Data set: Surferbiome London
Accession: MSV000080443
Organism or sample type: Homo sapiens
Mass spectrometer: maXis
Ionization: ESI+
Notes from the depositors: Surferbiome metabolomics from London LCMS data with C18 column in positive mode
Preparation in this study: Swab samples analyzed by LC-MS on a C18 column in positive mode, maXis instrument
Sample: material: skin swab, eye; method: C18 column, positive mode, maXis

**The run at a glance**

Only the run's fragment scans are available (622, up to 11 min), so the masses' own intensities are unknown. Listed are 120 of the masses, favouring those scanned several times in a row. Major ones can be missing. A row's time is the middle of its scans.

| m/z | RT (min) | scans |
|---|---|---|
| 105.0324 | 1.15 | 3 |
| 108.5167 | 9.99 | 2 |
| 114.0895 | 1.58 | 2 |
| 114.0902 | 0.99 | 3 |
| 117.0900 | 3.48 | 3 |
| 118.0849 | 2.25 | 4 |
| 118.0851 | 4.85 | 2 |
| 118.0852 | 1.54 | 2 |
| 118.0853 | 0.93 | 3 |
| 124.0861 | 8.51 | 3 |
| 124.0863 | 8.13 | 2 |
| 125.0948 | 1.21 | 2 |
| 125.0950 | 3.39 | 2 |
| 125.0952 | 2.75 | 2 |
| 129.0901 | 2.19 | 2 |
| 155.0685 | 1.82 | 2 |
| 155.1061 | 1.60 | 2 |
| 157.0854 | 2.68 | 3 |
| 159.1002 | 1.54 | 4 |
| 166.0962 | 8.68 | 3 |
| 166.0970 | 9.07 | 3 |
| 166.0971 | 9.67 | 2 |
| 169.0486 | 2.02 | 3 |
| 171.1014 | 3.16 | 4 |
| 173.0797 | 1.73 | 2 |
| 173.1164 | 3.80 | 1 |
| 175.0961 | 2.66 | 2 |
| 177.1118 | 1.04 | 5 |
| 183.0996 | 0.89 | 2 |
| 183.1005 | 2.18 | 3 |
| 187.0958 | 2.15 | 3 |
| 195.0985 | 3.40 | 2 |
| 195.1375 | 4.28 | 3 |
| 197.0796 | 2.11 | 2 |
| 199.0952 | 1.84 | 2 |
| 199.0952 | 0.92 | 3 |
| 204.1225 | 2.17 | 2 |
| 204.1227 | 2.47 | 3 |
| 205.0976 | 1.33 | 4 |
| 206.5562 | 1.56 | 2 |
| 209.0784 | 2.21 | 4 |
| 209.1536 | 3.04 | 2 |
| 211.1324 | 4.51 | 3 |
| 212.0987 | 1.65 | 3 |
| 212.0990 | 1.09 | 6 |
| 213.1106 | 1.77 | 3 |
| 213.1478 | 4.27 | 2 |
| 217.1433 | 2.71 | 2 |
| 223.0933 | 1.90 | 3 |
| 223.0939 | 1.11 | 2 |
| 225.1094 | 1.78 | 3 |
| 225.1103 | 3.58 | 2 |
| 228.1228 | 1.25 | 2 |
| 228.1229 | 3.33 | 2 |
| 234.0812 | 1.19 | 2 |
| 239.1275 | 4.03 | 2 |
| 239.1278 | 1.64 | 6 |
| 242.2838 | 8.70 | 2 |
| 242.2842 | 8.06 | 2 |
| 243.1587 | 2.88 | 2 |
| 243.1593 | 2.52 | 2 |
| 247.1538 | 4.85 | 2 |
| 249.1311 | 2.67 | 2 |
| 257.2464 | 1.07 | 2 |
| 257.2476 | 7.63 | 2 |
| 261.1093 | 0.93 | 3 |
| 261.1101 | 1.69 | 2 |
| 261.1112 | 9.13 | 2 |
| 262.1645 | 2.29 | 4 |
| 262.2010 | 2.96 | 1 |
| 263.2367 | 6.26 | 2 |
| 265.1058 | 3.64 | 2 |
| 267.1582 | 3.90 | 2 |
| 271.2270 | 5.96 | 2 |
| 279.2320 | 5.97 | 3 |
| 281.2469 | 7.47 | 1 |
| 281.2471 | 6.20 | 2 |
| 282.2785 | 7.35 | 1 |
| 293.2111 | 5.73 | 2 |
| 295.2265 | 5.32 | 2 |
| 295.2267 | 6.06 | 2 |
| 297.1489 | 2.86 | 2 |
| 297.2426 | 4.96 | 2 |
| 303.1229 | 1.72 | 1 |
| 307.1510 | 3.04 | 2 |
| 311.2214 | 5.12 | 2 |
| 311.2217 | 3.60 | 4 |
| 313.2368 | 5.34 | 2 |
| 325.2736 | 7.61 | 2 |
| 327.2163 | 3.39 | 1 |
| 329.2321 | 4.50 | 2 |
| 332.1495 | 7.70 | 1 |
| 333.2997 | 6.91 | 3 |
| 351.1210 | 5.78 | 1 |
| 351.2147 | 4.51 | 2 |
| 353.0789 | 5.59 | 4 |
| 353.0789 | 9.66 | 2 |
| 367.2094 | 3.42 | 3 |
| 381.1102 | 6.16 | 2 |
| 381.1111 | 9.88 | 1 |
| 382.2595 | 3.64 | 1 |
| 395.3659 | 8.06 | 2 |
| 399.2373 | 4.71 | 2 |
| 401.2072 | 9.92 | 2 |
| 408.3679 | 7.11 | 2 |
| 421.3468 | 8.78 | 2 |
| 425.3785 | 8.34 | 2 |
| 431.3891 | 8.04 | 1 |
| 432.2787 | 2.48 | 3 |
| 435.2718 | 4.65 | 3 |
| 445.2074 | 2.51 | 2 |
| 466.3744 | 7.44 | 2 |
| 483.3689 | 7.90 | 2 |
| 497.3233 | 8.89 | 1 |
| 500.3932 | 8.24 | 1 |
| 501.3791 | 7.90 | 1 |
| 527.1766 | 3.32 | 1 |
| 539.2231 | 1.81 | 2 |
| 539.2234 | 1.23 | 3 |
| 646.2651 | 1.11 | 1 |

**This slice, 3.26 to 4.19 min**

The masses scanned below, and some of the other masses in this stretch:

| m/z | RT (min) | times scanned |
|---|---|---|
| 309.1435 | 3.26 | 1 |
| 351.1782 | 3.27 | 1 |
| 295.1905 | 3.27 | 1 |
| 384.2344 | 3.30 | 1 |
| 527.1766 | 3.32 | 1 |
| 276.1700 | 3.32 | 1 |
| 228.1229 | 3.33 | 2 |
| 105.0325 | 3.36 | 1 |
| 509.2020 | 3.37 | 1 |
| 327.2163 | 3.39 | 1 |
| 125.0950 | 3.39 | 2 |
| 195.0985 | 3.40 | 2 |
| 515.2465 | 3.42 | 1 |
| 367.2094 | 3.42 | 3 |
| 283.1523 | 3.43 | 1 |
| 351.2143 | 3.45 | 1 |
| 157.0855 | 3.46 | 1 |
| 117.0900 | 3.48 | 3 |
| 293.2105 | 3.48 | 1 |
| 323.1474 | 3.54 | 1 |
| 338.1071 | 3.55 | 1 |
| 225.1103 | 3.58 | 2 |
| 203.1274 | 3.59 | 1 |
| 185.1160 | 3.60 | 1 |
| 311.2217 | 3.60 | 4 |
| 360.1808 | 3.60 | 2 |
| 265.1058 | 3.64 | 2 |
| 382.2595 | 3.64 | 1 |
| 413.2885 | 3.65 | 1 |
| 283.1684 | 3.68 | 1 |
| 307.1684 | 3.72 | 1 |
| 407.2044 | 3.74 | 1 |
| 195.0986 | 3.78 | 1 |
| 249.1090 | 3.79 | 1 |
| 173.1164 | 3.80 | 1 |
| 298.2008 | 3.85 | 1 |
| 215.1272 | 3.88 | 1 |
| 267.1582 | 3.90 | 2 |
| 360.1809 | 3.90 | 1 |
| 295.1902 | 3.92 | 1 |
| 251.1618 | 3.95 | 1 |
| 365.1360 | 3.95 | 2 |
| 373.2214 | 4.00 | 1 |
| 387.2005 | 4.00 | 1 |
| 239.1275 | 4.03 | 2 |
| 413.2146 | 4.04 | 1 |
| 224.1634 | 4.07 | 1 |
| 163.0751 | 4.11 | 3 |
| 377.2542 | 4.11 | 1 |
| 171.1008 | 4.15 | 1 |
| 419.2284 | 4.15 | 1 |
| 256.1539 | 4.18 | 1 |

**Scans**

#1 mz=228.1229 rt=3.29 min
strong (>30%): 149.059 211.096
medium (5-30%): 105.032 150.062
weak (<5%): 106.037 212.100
[M+NH4]+ of C11H14O4, probably 2-(2-Hydroxyethoxy)ethyl benzoate, O=C(OCCOCCO)c1ccccc1. Estimated probability 0.81.
Possible structures for C11H14O4 [M+NH4]+ (probability):
  2-(2-Hydroxyethoxy)ethyl benzoate, O=C(OCCOCCO)c1ccccc1 (81%)
  something else (19%)
Assigned peaks:
  149.059 C9H9O2+
  211.096 C11H15O4+ (loss of NH3)

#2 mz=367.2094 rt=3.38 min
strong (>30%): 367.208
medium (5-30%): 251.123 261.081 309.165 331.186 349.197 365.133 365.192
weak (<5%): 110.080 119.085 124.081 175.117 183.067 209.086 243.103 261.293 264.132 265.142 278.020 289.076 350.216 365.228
Ion formula probably C18H32NaO6+.

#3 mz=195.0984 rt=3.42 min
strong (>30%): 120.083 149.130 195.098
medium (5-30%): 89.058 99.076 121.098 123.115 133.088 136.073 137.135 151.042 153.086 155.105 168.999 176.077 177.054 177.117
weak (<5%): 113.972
Losses from the precursor: C2H2O to 153.086, C2H2O3 to 121.098.

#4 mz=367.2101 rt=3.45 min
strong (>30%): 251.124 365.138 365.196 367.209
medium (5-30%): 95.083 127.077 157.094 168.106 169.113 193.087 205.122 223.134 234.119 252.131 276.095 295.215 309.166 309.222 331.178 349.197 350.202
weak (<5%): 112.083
Ion formula probably C18H32NaO6+. This scan alone may not settle the call.

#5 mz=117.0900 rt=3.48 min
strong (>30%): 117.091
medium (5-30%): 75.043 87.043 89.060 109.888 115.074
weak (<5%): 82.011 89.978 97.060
Losses from the precursor: C3H6 to 75.043. Small ions: 89.060 C4H9O2+, 87.043 C4H7O2+, 75.043 C3H7O2+. Possible markers: 89.060 (polyethylene glycol unit).

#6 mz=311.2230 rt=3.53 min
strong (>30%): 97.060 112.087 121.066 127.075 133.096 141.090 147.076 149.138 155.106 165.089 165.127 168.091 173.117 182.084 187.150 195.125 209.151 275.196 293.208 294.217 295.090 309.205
Ion formula probably C18H31O4+. This scan alone may not settle the call. Some main peaks are unassigned, so the spectrum may be mixed.

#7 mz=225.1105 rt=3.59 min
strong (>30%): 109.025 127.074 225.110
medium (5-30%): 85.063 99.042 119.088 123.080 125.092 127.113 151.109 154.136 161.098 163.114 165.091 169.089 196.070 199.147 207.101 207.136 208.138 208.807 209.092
Ion formula C10H18NaO4+; adduct and structure open. Another ion of the same compound would help confirm this.

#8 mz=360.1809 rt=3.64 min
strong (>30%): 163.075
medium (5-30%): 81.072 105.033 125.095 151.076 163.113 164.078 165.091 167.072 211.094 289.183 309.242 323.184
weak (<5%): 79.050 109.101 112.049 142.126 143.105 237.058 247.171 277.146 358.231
Ion formula C20H26NO5+; adduct and structure open. Estimated probability 0.97.
Assigned peaks:
  105.033 C7H5O+
  109.101 C8H13+
  125.095 C8H13O+
  163.075 C10H11O2+
  165.091 C10H13O2+
  211.094 C11H15O4+

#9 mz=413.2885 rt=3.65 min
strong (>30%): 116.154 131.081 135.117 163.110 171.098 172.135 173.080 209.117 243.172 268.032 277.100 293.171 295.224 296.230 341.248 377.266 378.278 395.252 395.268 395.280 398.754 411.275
Ion formula probably C23H41O6+. This scan alone may not settle the call. Some main peaks are unassigned, so the spectrum may be mixed.

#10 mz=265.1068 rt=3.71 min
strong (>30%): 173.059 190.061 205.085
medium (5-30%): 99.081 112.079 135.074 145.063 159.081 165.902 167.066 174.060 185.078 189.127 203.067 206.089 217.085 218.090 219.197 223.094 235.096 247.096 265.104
Ion formula C14H17O5+; adduct and structure open. Estimated probability 0.91.
Assigned peaks:
  173.059 C11H9O2+ (loss of C3H8O3)
  190.061 C11H10O3+•
  205.085 C12H13O3+ (loss of C2H4O2)
  217.085 C13H13O3+ (loss of CH4O2)
  235.096 C13H15O4+ (loss of CH2O)
  247.096 C14H15O4+ (loss of H2O)
  265.104 precursor

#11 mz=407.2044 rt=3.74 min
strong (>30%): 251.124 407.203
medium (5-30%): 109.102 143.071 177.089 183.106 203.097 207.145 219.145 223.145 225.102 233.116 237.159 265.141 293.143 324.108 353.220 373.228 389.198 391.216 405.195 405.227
Ion formula probably C20H32NaO7+. The call may need more than this one scan.

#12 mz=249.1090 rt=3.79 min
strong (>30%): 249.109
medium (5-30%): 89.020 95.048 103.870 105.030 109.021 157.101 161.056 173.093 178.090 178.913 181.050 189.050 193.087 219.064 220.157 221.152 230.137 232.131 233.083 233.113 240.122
Ion formula probably C12H18NaO4+. Another ion of the same compound would help confirm this.

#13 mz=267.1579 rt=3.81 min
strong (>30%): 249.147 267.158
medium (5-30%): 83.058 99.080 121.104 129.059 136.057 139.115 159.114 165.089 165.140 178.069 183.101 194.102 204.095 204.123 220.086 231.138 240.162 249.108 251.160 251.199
Ion formula probably C15H23O4+. This scan alone may not settle the call. Some main peaks are unassigned, so the spectrum may be mixed.

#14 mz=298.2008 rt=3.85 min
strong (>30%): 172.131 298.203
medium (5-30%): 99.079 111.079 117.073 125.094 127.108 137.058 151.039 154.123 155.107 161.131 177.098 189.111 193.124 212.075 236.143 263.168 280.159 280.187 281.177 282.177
Small ions: 154.123 C9H16NO+.

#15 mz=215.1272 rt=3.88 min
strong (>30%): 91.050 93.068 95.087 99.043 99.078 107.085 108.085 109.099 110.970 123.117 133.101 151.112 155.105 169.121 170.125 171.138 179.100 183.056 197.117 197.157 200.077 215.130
Losses from the precursor: H2O to 197.117, CO2 to 171.138, CH2O2 to 169.121, C2H4O2 to 155.105. Small ions: 171.138 C10H19O2+, 151.112 C10H15O+, 123.117 C9H15+, 107.085 C8H11+.

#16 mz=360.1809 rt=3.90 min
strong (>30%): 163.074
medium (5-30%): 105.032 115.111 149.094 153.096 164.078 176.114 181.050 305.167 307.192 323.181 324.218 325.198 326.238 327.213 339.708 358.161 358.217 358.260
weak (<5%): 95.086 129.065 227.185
Ion formula probably C20H26NO5+. Estimated probability 0.89.
Assigned peaks:
  95.086 C7H11+
  115.111 C7H15O+
  163.074 C10H11O2+
  181.050 C9H9O4+

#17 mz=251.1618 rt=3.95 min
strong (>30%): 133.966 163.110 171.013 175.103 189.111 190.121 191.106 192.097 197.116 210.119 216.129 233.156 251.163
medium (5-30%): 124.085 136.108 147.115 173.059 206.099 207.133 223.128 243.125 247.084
Losses from the precursor: C2H4 to 223.128.

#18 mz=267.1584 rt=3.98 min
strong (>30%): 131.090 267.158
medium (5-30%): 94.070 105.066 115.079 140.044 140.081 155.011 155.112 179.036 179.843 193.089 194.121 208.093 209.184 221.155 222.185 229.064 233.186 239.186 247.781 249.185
Ion formula probably C15H23O4+. This scan alone may not settle the call. Some main peaks are unassigned, so the spectrum may be mixed.

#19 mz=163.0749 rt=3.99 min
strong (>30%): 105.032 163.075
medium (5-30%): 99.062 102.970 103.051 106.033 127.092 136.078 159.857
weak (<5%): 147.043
Ion formula C10H11O2+; adduct and structure open. This scan alone may not settle the call. Estimated probability 0.90.
Possible structures (probability):
  Allyl benzoate, C=CCOC(=O)c1ccccc1 as [M+H]+ (30%)
  Benzoylacetone, CC(=O)CC(=O)c1ccccc1 as [M+H]+ (9%)
  3-hydroxypropyl benzoate, O=C(OCCCO)c1ccccc1 as [M+H-H2O]+ (5%)
  something else (56%)
Assigned peaks:
  105.032 C7H5O+ (loss of C3H6O)
  147.043 C9H7O2+ (loss of CH4)
  163.075 precursor

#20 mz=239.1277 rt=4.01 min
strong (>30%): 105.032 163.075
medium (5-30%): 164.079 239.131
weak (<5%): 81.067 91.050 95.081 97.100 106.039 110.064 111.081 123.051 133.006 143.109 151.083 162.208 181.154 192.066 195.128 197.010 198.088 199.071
C13H19O4+; most likely C13H18O4 as [M+H]+. No structure assigned. This scan alone may not settle the call. Estimated probability 0.93.
Assigned peaks:
  163.075 C10H11O2+ (loss of C3H8O2)

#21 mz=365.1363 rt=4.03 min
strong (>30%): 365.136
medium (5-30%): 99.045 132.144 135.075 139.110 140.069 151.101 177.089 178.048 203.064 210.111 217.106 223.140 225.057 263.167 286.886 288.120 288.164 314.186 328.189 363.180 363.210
Ion formula C20H22NaO5+; adduct and structure open. Another ion of the same compound would help confirm this.

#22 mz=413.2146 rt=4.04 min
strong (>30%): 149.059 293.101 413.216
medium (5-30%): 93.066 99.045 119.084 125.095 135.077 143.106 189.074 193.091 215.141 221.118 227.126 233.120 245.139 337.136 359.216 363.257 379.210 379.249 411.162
Small ions: 143.106 C8H15O2+, 119.084 C9H11+.

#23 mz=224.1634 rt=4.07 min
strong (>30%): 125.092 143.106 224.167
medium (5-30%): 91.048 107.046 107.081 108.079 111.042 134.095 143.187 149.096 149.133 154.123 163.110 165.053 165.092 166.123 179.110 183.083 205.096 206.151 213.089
Ion formula C13H22NO2+; adduct and structure open. This scan alone may not settle the call.

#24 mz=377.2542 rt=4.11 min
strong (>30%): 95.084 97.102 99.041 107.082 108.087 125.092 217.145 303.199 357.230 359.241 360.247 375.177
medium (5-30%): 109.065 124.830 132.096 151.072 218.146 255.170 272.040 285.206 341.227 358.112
Ion formula C19H37O7+; adduct and structure open. This scan alone may not settle the call. Some main peaks are unassigned, so the spectrum may be mixed.

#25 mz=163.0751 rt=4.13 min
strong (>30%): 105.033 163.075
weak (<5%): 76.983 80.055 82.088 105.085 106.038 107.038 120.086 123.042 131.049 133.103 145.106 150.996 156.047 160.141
Ion formula probably C10H11O2+. May be an in-source fragment. Estimated probability 0.78.
Assigned peaks:
  105.033 C7H5O+ (loss of C3H6O)
  131.049 C9H7O+ (loss of CH4O)
  163.075 precursor

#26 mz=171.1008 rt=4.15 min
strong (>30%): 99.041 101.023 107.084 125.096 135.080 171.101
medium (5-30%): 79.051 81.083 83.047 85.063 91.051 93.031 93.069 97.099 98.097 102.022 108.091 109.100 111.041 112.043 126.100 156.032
Ion formula C9H15O3+; adduct and structure open. This scan alone may not settle the call. Some main peaks are unassigned, so the spectrum may be mixed.

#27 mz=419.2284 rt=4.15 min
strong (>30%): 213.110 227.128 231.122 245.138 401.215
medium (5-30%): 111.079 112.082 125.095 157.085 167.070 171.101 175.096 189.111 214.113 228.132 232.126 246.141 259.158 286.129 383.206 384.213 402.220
Ion formula probably C20H35O9+.
Assigned peaks:
  111.079 C7H11O+
  125.095 C8H13O+
  157.085 C8H13O3+
  167.070 C9H11O3+
  171.101 C9H15O3+
  175.096 C8H15O4+
  189.111 C9H17O4+
  227.128 C12H19O4+
  231.122 C11H19O5+
  245.138 C12H21O5+
  383.206 C20H31O7+ (loss of 2 H2O)
  401.215 C20H33O8+ (loss of H2O)

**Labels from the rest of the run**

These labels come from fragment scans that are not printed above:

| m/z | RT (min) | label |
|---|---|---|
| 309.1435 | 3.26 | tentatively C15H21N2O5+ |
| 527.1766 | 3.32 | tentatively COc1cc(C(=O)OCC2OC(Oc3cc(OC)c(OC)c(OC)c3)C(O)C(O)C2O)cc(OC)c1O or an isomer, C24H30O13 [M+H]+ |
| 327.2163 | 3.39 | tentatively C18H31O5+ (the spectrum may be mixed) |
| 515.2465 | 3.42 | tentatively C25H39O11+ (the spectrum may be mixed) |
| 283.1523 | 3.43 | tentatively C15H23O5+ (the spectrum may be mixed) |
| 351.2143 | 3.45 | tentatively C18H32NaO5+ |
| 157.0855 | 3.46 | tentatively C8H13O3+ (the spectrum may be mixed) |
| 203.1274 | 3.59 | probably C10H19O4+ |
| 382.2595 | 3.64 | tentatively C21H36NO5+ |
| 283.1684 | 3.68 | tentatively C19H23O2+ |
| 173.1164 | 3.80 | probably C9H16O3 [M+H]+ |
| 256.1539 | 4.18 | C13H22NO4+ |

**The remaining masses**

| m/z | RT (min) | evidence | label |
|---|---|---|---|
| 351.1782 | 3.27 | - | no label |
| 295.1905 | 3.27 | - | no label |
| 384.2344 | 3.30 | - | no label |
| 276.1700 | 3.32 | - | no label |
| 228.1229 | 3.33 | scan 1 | likely 2-(2-Hydroxyethoxy)ethyl benzoate, C11H14O4 [M+NH4]+, usually a lab contaminant |
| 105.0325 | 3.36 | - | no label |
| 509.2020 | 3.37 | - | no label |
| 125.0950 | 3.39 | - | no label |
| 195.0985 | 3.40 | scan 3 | no label |
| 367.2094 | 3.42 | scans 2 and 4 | tentatively C18H32NaO6+ |
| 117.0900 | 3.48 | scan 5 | no label |
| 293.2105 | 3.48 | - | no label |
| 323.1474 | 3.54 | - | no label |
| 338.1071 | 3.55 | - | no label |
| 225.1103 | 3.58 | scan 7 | probably C10H18NaO4+ |
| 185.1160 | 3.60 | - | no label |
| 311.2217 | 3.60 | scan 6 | tentatively C18H31O4+ (the spectrum may be mixed) |
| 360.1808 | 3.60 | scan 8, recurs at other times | C20H26NO5+ (perhaps background, or a peak's tail) |
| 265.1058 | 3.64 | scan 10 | C14H17O5+ |
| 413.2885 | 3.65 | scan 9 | tentatively C23H41O6+ (the spectrum may be mixed) |
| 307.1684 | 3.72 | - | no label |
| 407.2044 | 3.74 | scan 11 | tentatively C20H32NaO7+ |
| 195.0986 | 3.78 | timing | probably [M+Na]+ of the molecule that gives 173.1164 (C9H16O3) |
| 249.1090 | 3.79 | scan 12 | tentatively C12H18NaO4+ |
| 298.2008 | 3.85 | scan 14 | no label |
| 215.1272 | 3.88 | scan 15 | no label |
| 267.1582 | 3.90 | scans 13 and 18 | tentatively C15H23O4+ (the spectrum may be mixed) |
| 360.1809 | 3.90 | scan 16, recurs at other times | tentatively C20H26NO5+ (perhaps background, or a peak's tail) |
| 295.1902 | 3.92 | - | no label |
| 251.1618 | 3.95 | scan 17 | no label |
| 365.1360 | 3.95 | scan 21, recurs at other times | probably C20H22NaO5+ (perhaps background, or a peak's tail) |
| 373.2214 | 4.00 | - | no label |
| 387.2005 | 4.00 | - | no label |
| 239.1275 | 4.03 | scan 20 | probably C13H18O4 [M+H]+ |
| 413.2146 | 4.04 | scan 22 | no label |
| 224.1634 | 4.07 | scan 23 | probably C13H22NO2+ |
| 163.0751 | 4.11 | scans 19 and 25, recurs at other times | probably C10H11O2+ (perhaps background, or a peak's tail) |
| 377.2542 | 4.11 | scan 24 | probably C19H37O7+ (the spectrum may be mixed) |
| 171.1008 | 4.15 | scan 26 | probably C9H15O3+ (the spectrum may be mixed) |
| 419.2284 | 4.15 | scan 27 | tentatively C20H35O9+ |

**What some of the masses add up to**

- At 3.80 min, 2 masses probably come from one molecule, C9H16O3: 173.1164 [M+H]+ and 195.0986 [M+Na]+.